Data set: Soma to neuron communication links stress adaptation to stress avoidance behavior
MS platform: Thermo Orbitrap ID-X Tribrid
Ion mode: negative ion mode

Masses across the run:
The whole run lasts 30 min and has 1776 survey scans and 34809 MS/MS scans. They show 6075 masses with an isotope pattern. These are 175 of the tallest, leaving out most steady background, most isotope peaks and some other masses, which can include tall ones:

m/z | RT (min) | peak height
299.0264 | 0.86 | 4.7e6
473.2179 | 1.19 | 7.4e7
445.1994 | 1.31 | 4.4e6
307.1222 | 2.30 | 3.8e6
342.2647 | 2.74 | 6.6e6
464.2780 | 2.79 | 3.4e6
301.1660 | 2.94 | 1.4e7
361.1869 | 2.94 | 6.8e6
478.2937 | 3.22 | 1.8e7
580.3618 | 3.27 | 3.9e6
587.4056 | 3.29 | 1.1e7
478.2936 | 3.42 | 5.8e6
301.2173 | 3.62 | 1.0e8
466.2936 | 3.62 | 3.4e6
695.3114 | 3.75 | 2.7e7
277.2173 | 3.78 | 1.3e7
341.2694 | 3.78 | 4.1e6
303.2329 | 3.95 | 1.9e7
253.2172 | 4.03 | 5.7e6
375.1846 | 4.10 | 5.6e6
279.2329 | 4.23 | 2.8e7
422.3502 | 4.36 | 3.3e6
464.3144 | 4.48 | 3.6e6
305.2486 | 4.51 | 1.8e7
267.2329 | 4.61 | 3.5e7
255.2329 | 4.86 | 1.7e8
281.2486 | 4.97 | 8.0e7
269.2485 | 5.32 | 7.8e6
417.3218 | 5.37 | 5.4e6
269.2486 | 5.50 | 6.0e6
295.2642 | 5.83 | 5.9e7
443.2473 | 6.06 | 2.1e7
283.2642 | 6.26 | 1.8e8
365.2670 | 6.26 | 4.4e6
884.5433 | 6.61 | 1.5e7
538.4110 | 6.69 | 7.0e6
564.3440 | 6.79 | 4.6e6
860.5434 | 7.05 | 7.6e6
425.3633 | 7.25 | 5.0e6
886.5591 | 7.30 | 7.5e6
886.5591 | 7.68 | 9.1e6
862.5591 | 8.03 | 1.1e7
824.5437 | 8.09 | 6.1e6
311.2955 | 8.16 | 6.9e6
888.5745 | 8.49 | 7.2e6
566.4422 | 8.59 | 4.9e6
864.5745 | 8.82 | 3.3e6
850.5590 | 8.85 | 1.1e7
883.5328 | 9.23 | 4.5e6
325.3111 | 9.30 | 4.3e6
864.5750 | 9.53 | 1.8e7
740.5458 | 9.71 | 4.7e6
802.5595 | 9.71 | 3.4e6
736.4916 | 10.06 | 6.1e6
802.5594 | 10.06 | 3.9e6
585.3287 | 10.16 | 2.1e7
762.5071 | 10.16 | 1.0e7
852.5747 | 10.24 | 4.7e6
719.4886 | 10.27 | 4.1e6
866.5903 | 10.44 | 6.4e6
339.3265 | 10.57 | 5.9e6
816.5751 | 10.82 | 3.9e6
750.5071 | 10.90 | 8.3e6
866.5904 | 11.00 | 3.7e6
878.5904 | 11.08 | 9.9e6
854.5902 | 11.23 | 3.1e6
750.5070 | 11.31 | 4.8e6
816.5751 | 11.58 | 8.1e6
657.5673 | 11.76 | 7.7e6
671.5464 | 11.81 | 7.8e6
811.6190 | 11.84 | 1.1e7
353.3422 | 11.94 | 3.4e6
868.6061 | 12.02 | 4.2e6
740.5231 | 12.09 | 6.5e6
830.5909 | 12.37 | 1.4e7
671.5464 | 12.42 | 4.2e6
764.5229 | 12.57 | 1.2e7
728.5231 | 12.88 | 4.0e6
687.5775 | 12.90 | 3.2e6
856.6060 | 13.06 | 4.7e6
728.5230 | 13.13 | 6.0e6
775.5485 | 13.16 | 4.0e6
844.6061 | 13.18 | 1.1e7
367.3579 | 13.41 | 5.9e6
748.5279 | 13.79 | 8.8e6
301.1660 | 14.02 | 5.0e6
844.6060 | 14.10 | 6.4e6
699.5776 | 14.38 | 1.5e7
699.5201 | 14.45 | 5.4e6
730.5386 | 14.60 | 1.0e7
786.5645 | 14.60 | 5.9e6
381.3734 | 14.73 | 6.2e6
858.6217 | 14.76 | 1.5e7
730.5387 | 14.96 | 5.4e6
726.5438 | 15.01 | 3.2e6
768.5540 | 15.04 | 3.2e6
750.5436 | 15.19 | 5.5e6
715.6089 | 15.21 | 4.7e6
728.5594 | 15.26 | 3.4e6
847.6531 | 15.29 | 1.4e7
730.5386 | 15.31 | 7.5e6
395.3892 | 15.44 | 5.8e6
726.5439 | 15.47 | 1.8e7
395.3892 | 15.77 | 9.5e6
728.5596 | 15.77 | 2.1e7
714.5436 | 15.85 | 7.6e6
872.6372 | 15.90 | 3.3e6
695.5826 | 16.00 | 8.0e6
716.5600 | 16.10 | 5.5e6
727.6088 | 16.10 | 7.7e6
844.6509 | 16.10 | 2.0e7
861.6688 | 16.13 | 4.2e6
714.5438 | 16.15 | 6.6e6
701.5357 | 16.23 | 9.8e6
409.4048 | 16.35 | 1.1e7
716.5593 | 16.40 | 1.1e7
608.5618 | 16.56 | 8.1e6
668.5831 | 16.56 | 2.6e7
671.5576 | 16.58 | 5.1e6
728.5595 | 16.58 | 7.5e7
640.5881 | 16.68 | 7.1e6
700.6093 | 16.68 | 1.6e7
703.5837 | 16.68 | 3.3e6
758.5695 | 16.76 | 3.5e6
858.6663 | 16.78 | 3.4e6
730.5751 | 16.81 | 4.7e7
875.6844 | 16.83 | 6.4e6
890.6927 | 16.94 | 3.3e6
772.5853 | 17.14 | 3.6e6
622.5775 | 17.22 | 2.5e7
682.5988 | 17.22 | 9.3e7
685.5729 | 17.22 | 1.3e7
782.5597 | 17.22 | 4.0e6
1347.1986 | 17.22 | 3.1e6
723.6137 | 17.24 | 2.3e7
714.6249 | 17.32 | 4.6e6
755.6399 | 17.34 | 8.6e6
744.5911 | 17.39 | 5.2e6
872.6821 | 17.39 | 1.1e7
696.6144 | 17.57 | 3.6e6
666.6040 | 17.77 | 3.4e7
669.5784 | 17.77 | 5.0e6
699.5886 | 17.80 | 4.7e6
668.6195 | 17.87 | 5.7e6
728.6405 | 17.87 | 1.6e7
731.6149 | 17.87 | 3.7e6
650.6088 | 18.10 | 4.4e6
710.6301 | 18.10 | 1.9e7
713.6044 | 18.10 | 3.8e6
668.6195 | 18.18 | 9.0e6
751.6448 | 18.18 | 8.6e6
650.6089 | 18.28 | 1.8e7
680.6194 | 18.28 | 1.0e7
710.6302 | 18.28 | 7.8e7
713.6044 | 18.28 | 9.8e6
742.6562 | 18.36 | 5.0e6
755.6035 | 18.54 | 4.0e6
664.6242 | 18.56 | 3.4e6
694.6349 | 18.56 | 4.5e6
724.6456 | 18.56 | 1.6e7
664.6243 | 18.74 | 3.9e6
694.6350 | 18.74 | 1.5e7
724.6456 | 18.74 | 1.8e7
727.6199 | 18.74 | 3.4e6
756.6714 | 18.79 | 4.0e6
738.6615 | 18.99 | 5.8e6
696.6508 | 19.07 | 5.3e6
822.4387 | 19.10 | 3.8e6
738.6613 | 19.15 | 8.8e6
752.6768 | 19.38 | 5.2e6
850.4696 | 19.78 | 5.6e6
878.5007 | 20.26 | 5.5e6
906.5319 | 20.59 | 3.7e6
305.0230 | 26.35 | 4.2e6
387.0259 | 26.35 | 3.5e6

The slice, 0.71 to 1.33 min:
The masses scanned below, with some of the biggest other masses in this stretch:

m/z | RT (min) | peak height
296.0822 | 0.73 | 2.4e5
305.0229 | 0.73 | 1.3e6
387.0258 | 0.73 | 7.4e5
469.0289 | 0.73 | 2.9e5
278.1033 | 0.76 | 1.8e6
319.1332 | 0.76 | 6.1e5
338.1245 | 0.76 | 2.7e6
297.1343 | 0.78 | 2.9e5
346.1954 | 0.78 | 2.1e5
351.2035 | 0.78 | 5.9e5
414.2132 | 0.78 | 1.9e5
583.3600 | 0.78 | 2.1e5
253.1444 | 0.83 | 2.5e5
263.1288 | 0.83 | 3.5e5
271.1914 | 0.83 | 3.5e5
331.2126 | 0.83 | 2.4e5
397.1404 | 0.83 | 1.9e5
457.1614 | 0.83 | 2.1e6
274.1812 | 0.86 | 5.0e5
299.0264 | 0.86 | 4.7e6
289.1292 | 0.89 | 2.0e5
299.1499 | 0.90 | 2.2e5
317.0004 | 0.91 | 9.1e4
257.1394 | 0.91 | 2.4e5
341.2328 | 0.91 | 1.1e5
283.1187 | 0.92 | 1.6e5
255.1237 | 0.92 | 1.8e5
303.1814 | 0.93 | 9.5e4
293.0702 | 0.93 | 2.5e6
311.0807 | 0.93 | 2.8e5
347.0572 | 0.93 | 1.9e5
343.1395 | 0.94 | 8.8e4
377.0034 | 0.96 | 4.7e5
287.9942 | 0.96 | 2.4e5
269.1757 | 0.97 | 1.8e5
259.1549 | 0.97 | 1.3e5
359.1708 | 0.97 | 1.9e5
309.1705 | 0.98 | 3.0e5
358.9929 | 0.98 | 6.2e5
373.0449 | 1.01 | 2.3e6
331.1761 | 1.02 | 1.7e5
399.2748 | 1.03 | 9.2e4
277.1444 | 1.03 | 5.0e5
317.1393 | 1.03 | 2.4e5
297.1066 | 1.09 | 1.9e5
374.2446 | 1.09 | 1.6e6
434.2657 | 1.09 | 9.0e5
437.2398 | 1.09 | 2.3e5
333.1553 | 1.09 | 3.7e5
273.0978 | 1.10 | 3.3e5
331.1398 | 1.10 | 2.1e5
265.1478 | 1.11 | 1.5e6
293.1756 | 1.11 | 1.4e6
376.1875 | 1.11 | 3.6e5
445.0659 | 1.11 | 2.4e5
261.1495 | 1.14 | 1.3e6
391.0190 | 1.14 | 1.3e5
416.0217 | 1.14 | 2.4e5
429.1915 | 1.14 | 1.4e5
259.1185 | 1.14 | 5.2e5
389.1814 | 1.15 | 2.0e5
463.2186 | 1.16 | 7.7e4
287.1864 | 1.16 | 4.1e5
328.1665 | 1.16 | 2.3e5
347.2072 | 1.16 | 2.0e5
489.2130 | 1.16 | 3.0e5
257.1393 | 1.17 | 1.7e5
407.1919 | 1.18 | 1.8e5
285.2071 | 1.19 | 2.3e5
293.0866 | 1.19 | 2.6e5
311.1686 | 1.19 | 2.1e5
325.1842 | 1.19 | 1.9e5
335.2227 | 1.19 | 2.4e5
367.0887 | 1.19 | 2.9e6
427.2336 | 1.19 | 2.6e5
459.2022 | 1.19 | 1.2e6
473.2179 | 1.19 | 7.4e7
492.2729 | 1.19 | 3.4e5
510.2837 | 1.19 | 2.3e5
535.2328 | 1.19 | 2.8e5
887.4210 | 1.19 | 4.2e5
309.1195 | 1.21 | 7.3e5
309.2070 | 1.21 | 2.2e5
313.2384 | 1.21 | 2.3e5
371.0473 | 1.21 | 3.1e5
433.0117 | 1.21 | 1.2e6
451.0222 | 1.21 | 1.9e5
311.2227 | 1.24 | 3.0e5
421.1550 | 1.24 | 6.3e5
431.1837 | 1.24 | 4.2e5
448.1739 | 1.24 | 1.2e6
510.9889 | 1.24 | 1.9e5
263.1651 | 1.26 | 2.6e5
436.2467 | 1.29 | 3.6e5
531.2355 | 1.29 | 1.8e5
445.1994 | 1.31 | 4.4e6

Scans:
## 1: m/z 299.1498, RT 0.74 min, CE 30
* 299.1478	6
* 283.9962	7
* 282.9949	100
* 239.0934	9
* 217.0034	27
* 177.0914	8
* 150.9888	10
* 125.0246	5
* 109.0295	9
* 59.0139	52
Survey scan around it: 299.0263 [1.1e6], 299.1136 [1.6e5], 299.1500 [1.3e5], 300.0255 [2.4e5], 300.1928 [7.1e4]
Ion formula probably C15H23O6-. This ion alone may not settle the call. The spectrum may be mixed.

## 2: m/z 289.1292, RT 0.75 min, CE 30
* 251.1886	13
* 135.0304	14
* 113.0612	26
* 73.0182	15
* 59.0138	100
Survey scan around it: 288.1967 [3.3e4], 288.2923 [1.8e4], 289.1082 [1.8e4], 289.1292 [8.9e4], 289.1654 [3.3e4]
Ion formula probably C13H21O7-.
Annotated peaks: m/z 59.0138 C2H3O2- | m/z 113.0612 C6H9O2- | m/z 135.0304 C4H7O5-

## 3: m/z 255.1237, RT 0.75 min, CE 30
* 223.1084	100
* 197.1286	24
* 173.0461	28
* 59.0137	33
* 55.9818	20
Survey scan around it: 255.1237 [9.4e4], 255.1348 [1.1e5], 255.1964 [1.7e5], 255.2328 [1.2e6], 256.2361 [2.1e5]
Ion formula probably C13H19O5-. This scan alone may not settle the call. The spectrum may be mixed.

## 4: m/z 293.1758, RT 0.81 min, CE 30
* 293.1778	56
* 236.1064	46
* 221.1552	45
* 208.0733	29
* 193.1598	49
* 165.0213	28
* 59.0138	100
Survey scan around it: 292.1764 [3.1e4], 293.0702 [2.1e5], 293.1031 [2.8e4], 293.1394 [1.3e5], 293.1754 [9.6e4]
Ion formula C17H25O4-; adduct and structure open.
Annotated peaks: m/z 59.0138 C2H3O2- | m/z 193.1598 C13H21O- | m/z 208.0733 C11H12O4-• | m/z 221.1552 C14H21O2- loss of C3H4O2 | m/z 293.1778 C17H25O4- (precursor)

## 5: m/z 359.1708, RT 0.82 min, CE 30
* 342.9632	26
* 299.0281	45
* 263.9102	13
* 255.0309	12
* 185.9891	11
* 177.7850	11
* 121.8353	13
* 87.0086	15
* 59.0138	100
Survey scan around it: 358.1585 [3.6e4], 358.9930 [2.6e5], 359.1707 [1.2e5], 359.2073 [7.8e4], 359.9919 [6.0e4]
Ion formula probably C17H27O8-. This scan alone may not settle the call. The spectrum may be mixed.

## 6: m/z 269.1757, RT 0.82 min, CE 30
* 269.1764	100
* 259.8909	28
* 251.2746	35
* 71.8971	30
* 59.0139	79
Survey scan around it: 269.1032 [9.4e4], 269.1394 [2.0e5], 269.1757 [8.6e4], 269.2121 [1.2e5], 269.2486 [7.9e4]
Ion formula C15H25O4-; adduct and structure open. The spectrum may be mixed.

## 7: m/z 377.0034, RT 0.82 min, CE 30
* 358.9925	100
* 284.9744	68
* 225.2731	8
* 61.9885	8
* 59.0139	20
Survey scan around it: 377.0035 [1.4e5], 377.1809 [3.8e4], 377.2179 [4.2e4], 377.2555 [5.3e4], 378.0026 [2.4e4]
Precursor loses H2O to 358.9925. The spectrum may be mixed.

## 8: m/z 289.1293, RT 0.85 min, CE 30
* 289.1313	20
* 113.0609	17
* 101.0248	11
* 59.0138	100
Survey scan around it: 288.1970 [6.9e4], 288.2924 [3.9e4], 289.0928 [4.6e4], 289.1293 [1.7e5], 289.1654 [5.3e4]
Ion C13H21O7-, likely [M-H]- of C13H22O7; structure open. The spectrum may be mixed.
Annotated peaks: m/z 59.0138 C2H3O2- | m/z 101.0248 C4H5O3- | m/z 113.0609 C6H9O2- | m/z 289.1313 C13H21O7- (precursor)

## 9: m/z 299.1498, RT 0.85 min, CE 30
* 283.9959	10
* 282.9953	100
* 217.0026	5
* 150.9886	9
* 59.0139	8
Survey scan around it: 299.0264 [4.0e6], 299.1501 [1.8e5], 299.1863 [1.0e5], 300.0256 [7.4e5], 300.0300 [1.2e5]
Ion formula C15H23O6-; adduct and structure open. This ion alone may not settle the call. The spectrum may be mixed.

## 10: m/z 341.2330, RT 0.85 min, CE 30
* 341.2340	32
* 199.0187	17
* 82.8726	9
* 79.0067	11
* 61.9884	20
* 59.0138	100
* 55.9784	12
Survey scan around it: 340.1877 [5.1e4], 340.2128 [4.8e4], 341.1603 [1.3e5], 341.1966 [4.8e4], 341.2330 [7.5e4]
Ion formula probably C19H33O5-. The spectrum may be mixed.
Annotated peaks: m/z 59.0138 C2H3O2- | m/z 341.2340 C19H33O5- (precursor)

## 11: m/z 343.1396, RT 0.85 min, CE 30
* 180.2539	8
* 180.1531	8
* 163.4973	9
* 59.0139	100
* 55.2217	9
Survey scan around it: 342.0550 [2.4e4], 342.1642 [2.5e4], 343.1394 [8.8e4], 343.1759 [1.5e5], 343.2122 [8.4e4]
Ion formula probably C16H23O8-. This scan alone may not settle the call. The spectrum may be mixed.
Annotated peaks: m/z 59.0139 C2H3O2-

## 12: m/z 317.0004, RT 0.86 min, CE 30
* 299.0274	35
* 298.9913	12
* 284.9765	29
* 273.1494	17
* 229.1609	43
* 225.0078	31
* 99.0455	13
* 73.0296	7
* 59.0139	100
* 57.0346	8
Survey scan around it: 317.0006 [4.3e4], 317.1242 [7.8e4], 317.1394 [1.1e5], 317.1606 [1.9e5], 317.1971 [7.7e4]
No confident match or formula. The spectrum may be mixed.

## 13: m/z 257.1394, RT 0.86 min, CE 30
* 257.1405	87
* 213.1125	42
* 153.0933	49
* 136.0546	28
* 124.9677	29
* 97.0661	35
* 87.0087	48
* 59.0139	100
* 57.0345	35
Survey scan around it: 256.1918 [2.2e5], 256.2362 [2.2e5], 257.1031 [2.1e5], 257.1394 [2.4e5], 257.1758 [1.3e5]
Ion formula C13H21O5-; adduct and structure open.
Annotated peaks: m/z 57.0345 C3H5O- | m/z 59.0139 C2H3O2- | m/z 87.0087 C3H3O3- | m/z 97.0661 C6H9O- | m/z 213.1125 C11H17O4- loss of C2H4O | m/z 257.1405 C13H21O5- (precursor)

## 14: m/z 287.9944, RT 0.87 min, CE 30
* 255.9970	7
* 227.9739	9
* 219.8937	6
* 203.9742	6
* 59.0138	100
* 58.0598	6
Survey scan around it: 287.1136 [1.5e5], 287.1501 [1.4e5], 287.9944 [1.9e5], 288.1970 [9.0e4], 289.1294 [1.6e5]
Formula candidates: C10H8Cl2N3O3-, score 0.34; C6H11NO8PS-, score 0.10; C8H8N3O5P2-, score 0.08.

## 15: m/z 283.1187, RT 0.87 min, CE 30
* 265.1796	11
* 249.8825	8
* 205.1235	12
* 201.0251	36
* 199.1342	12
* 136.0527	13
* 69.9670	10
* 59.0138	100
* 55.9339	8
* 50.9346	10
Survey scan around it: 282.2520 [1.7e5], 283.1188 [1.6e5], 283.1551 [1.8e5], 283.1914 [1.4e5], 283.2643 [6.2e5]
Ion formula probably C14H19O6-. This scan alone may not settle the call. The spectrum may be mixed.
Annotated peaks: m/z 59.0138 C2H3O2- | m/z 136.0527 C8H8O2-• | m/z 199.1342 C11H19O3- loss of C3O3 | m/z 205.1235 C13H17O2- loss of CH2O4

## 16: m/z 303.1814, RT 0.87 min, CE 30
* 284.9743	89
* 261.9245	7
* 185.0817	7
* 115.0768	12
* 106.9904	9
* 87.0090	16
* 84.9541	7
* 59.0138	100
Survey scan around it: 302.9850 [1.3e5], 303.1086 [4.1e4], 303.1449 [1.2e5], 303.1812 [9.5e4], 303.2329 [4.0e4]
Ion formula probably C15H27O6-. The spectrum may be mixed.
Annotated peaks: m/z 59.0138 C2H3O2- | m/z 87.0090 C3H3O3- | m/z 115.0768 C6H11O2- | m/z 185.0817 C9H13O4-

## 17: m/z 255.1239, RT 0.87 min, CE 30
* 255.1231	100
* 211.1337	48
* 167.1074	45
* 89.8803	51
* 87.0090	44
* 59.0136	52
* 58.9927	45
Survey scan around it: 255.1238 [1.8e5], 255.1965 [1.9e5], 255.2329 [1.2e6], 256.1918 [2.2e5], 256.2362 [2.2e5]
Ion formula C13H19O5-; adduct and structure open. This scan alone may not settle the call. The spectrum may be mixed.
Annotated peaks: m/z 59.0136 C2H3O2- | m/z 87.0090 C3H3O3- | m/z 167.1074 C10H15O2- loss of C3H4O3 | m/z 211.1337 C12H19O3- loss of CO2 | m/z 255.1231 C13H19O5- (precursor)

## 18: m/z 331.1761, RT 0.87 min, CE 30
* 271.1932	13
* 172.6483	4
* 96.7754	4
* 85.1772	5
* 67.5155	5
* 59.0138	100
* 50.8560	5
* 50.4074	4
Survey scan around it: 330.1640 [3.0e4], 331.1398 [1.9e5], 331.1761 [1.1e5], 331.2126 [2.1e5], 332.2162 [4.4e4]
Ion formula probably C16H27O7-. The spectrum may be mixed.
Annotated peaks: m/z 59.0138 C2H3O2-

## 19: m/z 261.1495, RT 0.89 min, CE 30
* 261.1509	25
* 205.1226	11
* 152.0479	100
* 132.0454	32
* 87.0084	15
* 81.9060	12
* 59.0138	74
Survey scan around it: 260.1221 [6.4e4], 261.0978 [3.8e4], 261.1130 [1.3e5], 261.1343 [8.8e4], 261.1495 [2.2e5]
Ion formula C16H21O3-; adduct and structure open.
Annotated peaks: m/z 59.0138 C2H3O2- | m/z 87.0084 C3H3O3- | m/z 152.0479 C8H8O3-• | m/z 205.1226 C13H17O2- loss of C3H4O | m/z 261.1509 C16H21O3- (precursor)

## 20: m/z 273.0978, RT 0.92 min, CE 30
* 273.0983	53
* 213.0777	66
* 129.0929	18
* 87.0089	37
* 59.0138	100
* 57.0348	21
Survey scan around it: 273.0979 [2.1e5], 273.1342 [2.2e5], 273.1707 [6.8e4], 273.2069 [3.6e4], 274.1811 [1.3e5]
Ion formula C12H17O7-; adduct and structure open.
Annotated peaks: m/z 57.0348 C3H5O- | m/z 59.0138 C2H3O2- | m/z 87.0089 C3H3O3- | m/z 129.0929 C7H13O2- | m/z 213.0777 C10H13O5- loss of C2H4O2 | m/z 273.0983 C12H17O7- (precursor)

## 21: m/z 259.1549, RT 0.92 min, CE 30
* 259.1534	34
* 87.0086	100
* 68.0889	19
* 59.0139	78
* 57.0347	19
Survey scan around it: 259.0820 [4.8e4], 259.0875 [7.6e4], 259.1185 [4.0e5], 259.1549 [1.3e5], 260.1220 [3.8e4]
Ion formula C13H23O5-; adduct and structure open.
Annotated peaks: m/z 57.0347 C3H5O- | m/z 59.0139 C2H3O2- | m/z 87.0086 C3H3O3- | m/z 259.1534 C13H23O5- (precursor)

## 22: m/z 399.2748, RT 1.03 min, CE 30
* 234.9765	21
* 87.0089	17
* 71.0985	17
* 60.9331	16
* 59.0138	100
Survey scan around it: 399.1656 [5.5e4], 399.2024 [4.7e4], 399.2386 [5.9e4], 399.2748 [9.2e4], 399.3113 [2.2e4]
Ion formula C22H39O6-; adduct and structure open.
Annotated peaks: m/z 59.0138 C2H3O2- | m/z 87.0089 C3H3O3-

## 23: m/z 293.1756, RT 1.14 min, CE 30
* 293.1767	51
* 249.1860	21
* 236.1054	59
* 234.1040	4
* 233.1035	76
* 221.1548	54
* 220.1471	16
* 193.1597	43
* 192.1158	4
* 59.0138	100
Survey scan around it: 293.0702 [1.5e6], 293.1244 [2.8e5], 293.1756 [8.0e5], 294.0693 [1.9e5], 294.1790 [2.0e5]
Ion C17H25O4-, likely [M-H]- of C17H26O4; structure open.
Possible structures for C17H26O4 [M-H]- (probability): CC(C)(C)C1=CC(O)(CCC(=O)O)C=C(C(C)(C)C)C1=O (24%) | (3,5-ditert-butyl-4-hydroxyphenyl) 3-hydroxypropanoate, CC(C)(C)c1cc(OC(=O)CCO)cc(C(C)(C)C)c1O (4%) | CCOC(=O)C1=CC(O)(C(C)(C)C)C(=O)C(C(C)(C)C)=C1 (3%) | not listed (69%)
Annotated peaks: m/z 59.0138 C2H3O2- | m/z 193.1597 C13H21O- | m/z 220.1471 C14H20O2-• | m/z 221.1548 C14H21O2- loss of C3H4O2 | m/z 236.1054 C13H16O4-• | m/z 249.1860 C16H25O2- loss of CO2 | m/z 293.1767 C17H25O4- (precursor)

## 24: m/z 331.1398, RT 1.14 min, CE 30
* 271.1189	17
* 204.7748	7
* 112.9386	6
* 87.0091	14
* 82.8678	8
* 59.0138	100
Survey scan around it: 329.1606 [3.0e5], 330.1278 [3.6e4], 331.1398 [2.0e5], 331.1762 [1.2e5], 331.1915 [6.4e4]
Ion formula C15H23O8-; adduct and structure open.
Annotated peaks: m/z 59.0138 C2H3O2- | m/z 87.0091 C3H3O3- | m/z 271.1189 C13H19O6- loss of C2H4O2

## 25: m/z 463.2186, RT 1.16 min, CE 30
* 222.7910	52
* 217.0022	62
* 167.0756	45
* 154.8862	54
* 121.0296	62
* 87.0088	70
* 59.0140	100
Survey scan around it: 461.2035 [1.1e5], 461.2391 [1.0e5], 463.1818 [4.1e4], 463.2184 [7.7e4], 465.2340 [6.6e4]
Ion formula C21H35O11-; adduct and structure open. This ion alone may not settle the call.
Annotated peaks: m/z 59.0140 C2H3O2- | m/z 87.0088 C3H3O3- | m/z 121.0296 C7H5O2-

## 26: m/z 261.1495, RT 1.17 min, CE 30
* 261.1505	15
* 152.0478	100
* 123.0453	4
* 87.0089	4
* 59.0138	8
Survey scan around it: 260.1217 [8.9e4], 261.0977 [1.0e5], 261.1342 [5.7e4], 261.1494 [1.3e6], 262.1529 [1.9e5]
Ion formula C16H21O3-; adduct and structure open.
Annotated peaks: m/z 59.0138 C2H3O2- | m/z 87.0089 C3H3O3- | m/z 123.0453 C7H7O2- | m/z 152.0478 C8H8O3-• | m/z 261.1505 C16H21O3- (precursor)

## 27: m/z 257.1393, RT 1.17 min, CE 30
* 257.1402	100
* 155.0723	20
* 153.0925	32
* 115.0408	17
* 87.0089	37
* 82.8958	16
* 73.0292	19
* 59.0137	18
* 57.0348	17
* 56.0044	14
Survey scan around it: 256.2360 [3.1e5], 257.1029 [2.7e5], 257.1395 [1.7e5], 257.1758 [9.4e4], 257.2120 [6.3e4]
Ion formula C13H21O5-; adduct and structure open.
Annotated peaks: m/z 57.0348 C3H5O- | m/z 59.0137 C2H3O2- | m/z 73.0292 C3H5O2- | m/z 87.0089 C3H3O3- | m/z 115.0408 C5H7O3- | m/z 153.0925 C9H13O2- | m/z 155.0723 C8H11O3- | m/z 257.1402 C13H21O5- (precursor)

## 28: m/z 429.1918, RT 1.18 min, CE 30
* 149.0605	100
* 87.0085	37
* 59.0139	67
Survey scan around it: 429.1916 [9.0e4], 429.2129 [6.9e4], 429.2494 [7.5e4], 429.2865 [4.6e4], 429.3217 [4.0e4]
Ion formula C24H29O7-; adduct and structure open.
Annotated peaks: m/z 59.0139 C2H3O2- | m/z 87.0085 C3H3O3- | m/z 149.0605 C9H9O2-

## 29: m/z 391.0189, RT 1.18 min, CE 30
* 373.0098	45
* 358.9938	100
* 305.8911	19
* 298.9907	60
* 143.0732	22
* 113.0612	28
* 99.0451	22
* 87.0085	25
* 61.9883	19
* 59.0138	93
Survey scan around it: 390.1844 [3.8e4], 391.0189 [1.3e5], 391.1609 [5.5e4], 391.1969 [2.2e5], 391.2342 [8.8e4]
Precursor loses H2O to 373.0098, CH4O to 358.9938. Formula candidates: C14H16ClN2O5S2-, score 0.20. The spectrum may be mixed.

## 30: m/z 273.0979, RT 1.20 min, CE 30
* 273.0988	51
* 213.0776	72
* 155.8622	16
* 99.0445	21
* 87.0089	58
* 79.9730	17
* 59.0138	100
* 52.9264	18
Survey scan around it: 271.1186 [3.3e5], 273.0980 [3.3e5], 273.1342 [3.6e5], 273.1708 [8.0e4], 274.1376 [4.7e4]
Ion formula C12H17O7-; adduct and structure open.
Annotated peaks: m/z 59.0138 C2H3O2- | m/z 87.0089 C3H3O3- | m/z 99.0445 C5H7O2- | m/z 213.0776 C10H13O5- loss of C2H4O2 | m/z 273.0988 C12H17O7- (precursor)

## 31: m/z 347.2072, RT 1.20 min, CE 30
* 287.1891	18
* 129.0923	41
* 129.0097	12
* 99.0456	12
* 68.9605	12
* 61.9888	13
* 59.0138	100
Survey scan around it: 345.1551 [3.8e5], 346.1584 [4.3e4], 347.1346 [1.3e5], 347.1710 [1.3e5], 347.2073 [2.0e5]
Ion formula C17H31O7-; adduct and structure open.
Annotated peaks: m/z 59.0138 C2H3O2- | m/z 99.0456 C5H7O2- | m/z 129.0923 C7H13O2-

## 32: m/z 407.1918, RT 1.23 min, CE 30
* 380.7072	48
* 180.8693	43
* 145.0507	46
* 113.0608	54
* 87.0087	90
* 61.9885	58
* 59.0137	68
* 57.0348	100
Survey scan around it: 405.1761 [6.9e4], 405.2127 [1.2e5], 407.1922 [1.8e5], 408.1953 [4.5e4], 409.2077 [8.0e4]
Ion formula probably C18H31O10-.
Annotated peaks: m/z 57.0348 C3H5O- | m/z 59.0137 C2H3O2- | m/z 87.0087 C3H3O3- | m/z 113.0608 C6H9O2- | m/z 145.0507 C6H9O4-

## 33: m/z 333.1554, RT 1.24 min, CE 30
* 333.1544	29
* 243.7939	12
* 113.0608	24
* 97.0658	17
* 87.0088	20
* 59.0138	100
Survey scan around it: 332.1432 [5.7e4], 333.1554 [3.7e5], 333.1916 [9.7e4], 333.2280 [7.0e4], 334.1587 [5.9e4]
Ion formula C15H25O8-; adduct and structure open.
Annotated peaks: m/z 59.0138 C2H3O2- | m/z 87.0088 C3H3O3- | m/z 97.0658 C6H9O- | m/z 113.0608 C6H9O2- | m/z 333.1544 C15H25O8- (precursor)

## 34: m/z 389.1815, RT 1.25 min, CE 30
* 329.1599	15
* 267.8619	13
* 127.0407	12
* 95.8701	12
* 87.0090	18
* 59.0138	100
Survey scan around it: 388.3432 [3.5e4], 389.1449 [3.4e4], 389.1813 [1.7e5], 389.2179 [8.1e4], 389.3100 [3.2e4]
Ion formula C18H29O9-; adduct and structure open.
Annotated peaks: m/z 59.0138 C2H3O2- | m/z 87.0090 C3H3O3- | m/z 127.0407 C6H7O3- | m/z 329.1599 C16H25O7- loss of C2H4O2

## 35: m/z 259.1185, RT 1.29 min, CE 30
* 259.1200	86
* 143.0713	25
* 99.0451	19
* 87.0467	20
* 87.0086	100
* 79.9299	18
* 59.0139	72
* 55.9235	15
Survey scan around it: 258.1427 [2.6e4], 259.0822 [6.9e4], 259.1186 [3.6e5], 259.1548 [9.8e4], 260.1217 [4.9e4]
Ion formula C12H19O6-; adduct and structure open.
Annotated peaks: m/z 59.0139 C2H3O2- | m/z 87.0086 C3H3O3- | m/z 99.0451 C5H7O2- | m/z 143.0713 C7H11O3- | m/z 259.1200 C12H19O6- (precursor)

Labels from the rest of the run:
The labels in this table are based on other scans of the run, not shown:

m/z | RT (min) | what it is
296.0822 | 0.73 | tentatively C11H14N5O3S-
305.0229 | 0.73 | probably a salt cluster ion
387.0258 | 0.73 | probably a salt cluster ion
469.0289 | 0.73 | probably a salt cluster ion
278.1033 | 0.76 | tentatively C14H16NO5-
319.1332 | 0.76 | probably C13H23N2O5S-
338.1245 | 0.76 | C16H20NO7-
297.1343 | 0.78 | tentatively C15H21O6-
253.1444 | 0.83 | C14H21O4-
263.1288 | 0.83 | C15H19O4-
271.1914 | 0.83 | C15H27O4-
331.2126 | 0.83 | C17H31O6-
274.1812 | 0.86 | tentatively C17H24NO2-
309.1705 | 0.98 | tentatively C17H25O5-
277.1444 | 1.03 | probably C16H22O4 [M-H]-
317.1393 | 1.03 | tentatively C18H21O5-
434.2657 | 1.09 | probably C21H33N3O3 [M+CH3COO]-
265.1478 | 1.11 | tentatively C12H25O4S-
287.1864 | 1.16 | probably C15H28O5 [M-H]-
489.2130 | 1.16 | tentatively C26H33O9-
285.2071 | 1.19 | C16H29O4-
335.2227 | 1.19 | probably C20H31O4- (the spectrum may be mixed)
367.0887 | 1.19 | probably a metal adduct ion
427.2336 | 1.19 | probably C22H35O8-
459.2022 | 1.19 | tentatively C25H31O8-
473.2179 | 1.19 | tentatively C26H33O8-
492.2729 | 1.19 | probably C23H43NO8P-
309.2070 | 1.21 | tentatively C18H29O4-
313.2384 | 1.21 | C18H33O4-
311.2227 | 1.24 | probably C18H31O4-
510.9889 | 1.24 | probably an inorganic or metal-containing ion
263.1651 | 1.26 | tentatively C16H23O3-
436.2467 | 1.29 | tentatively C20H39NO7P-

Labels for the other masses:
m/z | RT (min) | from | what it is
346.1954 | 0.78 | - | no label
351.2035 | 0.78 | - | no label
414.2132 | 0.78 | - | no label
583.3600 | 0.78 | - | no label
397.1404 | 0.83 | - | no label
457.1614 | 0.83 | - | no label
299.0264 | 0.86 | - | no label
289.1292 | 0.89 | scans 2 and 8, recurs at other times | probably C13H22O7 [M-H]- (the spectrum may be mixed) (perhaps background, or a peak's tail)
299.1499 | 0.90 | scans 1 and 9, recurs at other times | tentatively C15H23O6- (the spectrum may be mixed) (perhaps background, or a peak's tail)
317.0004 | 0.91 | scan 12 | no label
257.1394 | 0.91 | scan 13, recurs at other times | C13H21O5- (perhaps background, or a peak's tail)
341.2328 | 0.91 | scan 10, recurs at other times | tentatively C19H33O5- (the spectrum may be mixed) (perhaps background, or a peak's tail)
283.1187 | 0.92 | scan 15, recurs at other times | tentatively C14H19O6- (the spectrum may be mixed) (perhaps background, or a peak's tail)
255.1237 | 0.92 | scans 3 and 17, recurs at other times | tentatively C13H19O5- (the spectrum may be mixed) (perhaps background, or a peak's tail)
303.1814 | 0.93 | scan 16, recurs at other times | tentatively C15H27O6- (the spectrum may be mixed) (perhaps background, or a peak's tail)
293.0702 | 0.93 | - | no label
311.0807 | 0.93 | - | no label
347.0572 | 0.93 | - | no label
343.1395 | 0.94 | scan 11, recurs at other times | tentatively C16H23O8- (the spectrum may be mixed) (perhaps background, or a peak's tail)
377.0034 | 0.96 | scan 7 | no label
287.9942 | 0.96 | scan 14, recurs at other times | no label (perhaps background, or a peak's tail)
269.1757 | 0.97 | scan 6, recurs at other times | probably C15H25O4- (the spectrum may be mixed) (perhaps background, or a peak's tail)
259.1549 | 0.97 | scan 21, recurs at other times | C13H23O5- (perhaps background, or a peak's tail)
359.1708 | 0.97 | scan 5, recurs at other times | tentatively C17H27O8- (the spectrum may be mixed) (perhaps background, or a peak's tail)
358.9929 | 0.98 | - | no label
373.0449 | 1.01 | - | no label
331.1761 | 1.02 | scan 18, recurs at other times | tentatively C16H27O7- (the spectrum may be mixed) (perhaps background, or a peak's tail)
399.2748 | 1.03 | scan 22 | C22H39O6-
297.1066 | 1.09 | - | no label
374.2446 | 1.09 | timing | probably [M-H]- of the molecule that gives 434.2657 (C21H33N3O3)
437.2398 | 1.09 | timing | probably [M+NO3]- of the molecule that gives 434.2657 (C21H33N3O3)
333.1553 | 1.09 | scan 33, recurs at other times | C15H25O8- (perhaps background, or a peak's tail)
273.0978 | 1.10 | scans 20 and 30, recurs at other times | C12H17O7- (perhaps background, or a peak's tail)
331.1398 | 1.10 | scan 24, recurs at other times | C15H23O8- (perhaps background, or a peak's tail)
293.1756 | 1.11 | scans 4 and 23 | probably C17H26O4 [M-H]-
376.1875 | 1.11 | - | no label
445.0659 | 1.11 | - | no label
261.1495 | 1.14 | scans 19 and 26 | C16H21O3-
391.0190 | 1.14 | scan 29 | no label
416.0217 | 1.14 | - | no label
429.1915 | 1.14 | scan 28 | C24H29O7-
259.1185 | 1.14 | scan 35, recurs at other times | C12H19O6- (perhaps background, or a peak's tail)
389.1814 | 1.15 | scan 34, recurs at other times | C18H29O9- (perhaps background, or a peak's tail)
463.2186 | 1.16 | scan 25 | probably C21H35O11-
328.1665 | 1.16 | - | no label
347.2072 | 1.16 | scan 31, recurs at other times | C17H31O7- (perhaps background, or a peak's tail)
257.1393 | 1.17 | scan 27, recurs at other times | C13H21O5- (perhaps background, or a peak's tail)
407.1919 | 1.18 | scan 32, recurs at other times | tentatively C18H31O10- (perhaps background, or a peak's tail)
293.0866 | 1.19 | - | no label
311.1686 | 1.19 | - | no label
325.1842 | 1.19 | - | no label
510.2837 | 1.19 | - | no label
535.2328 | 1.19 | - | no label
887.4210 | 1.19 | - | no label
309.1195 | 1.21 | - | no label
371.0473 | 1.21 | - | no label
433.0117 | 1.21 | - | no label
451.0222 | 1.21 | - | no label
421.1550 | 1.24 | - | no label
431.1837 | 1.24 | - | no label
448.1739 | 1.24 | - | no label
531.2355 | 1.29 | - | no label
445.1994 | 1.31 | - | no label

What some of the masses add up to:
- At 1.09 min, 3 masses probably come from one molecule, C21H33N3O3: 434.2657 [M+CH3COO]-, 374.2446 [M-H]- and 437.2398 [M+NO3]-.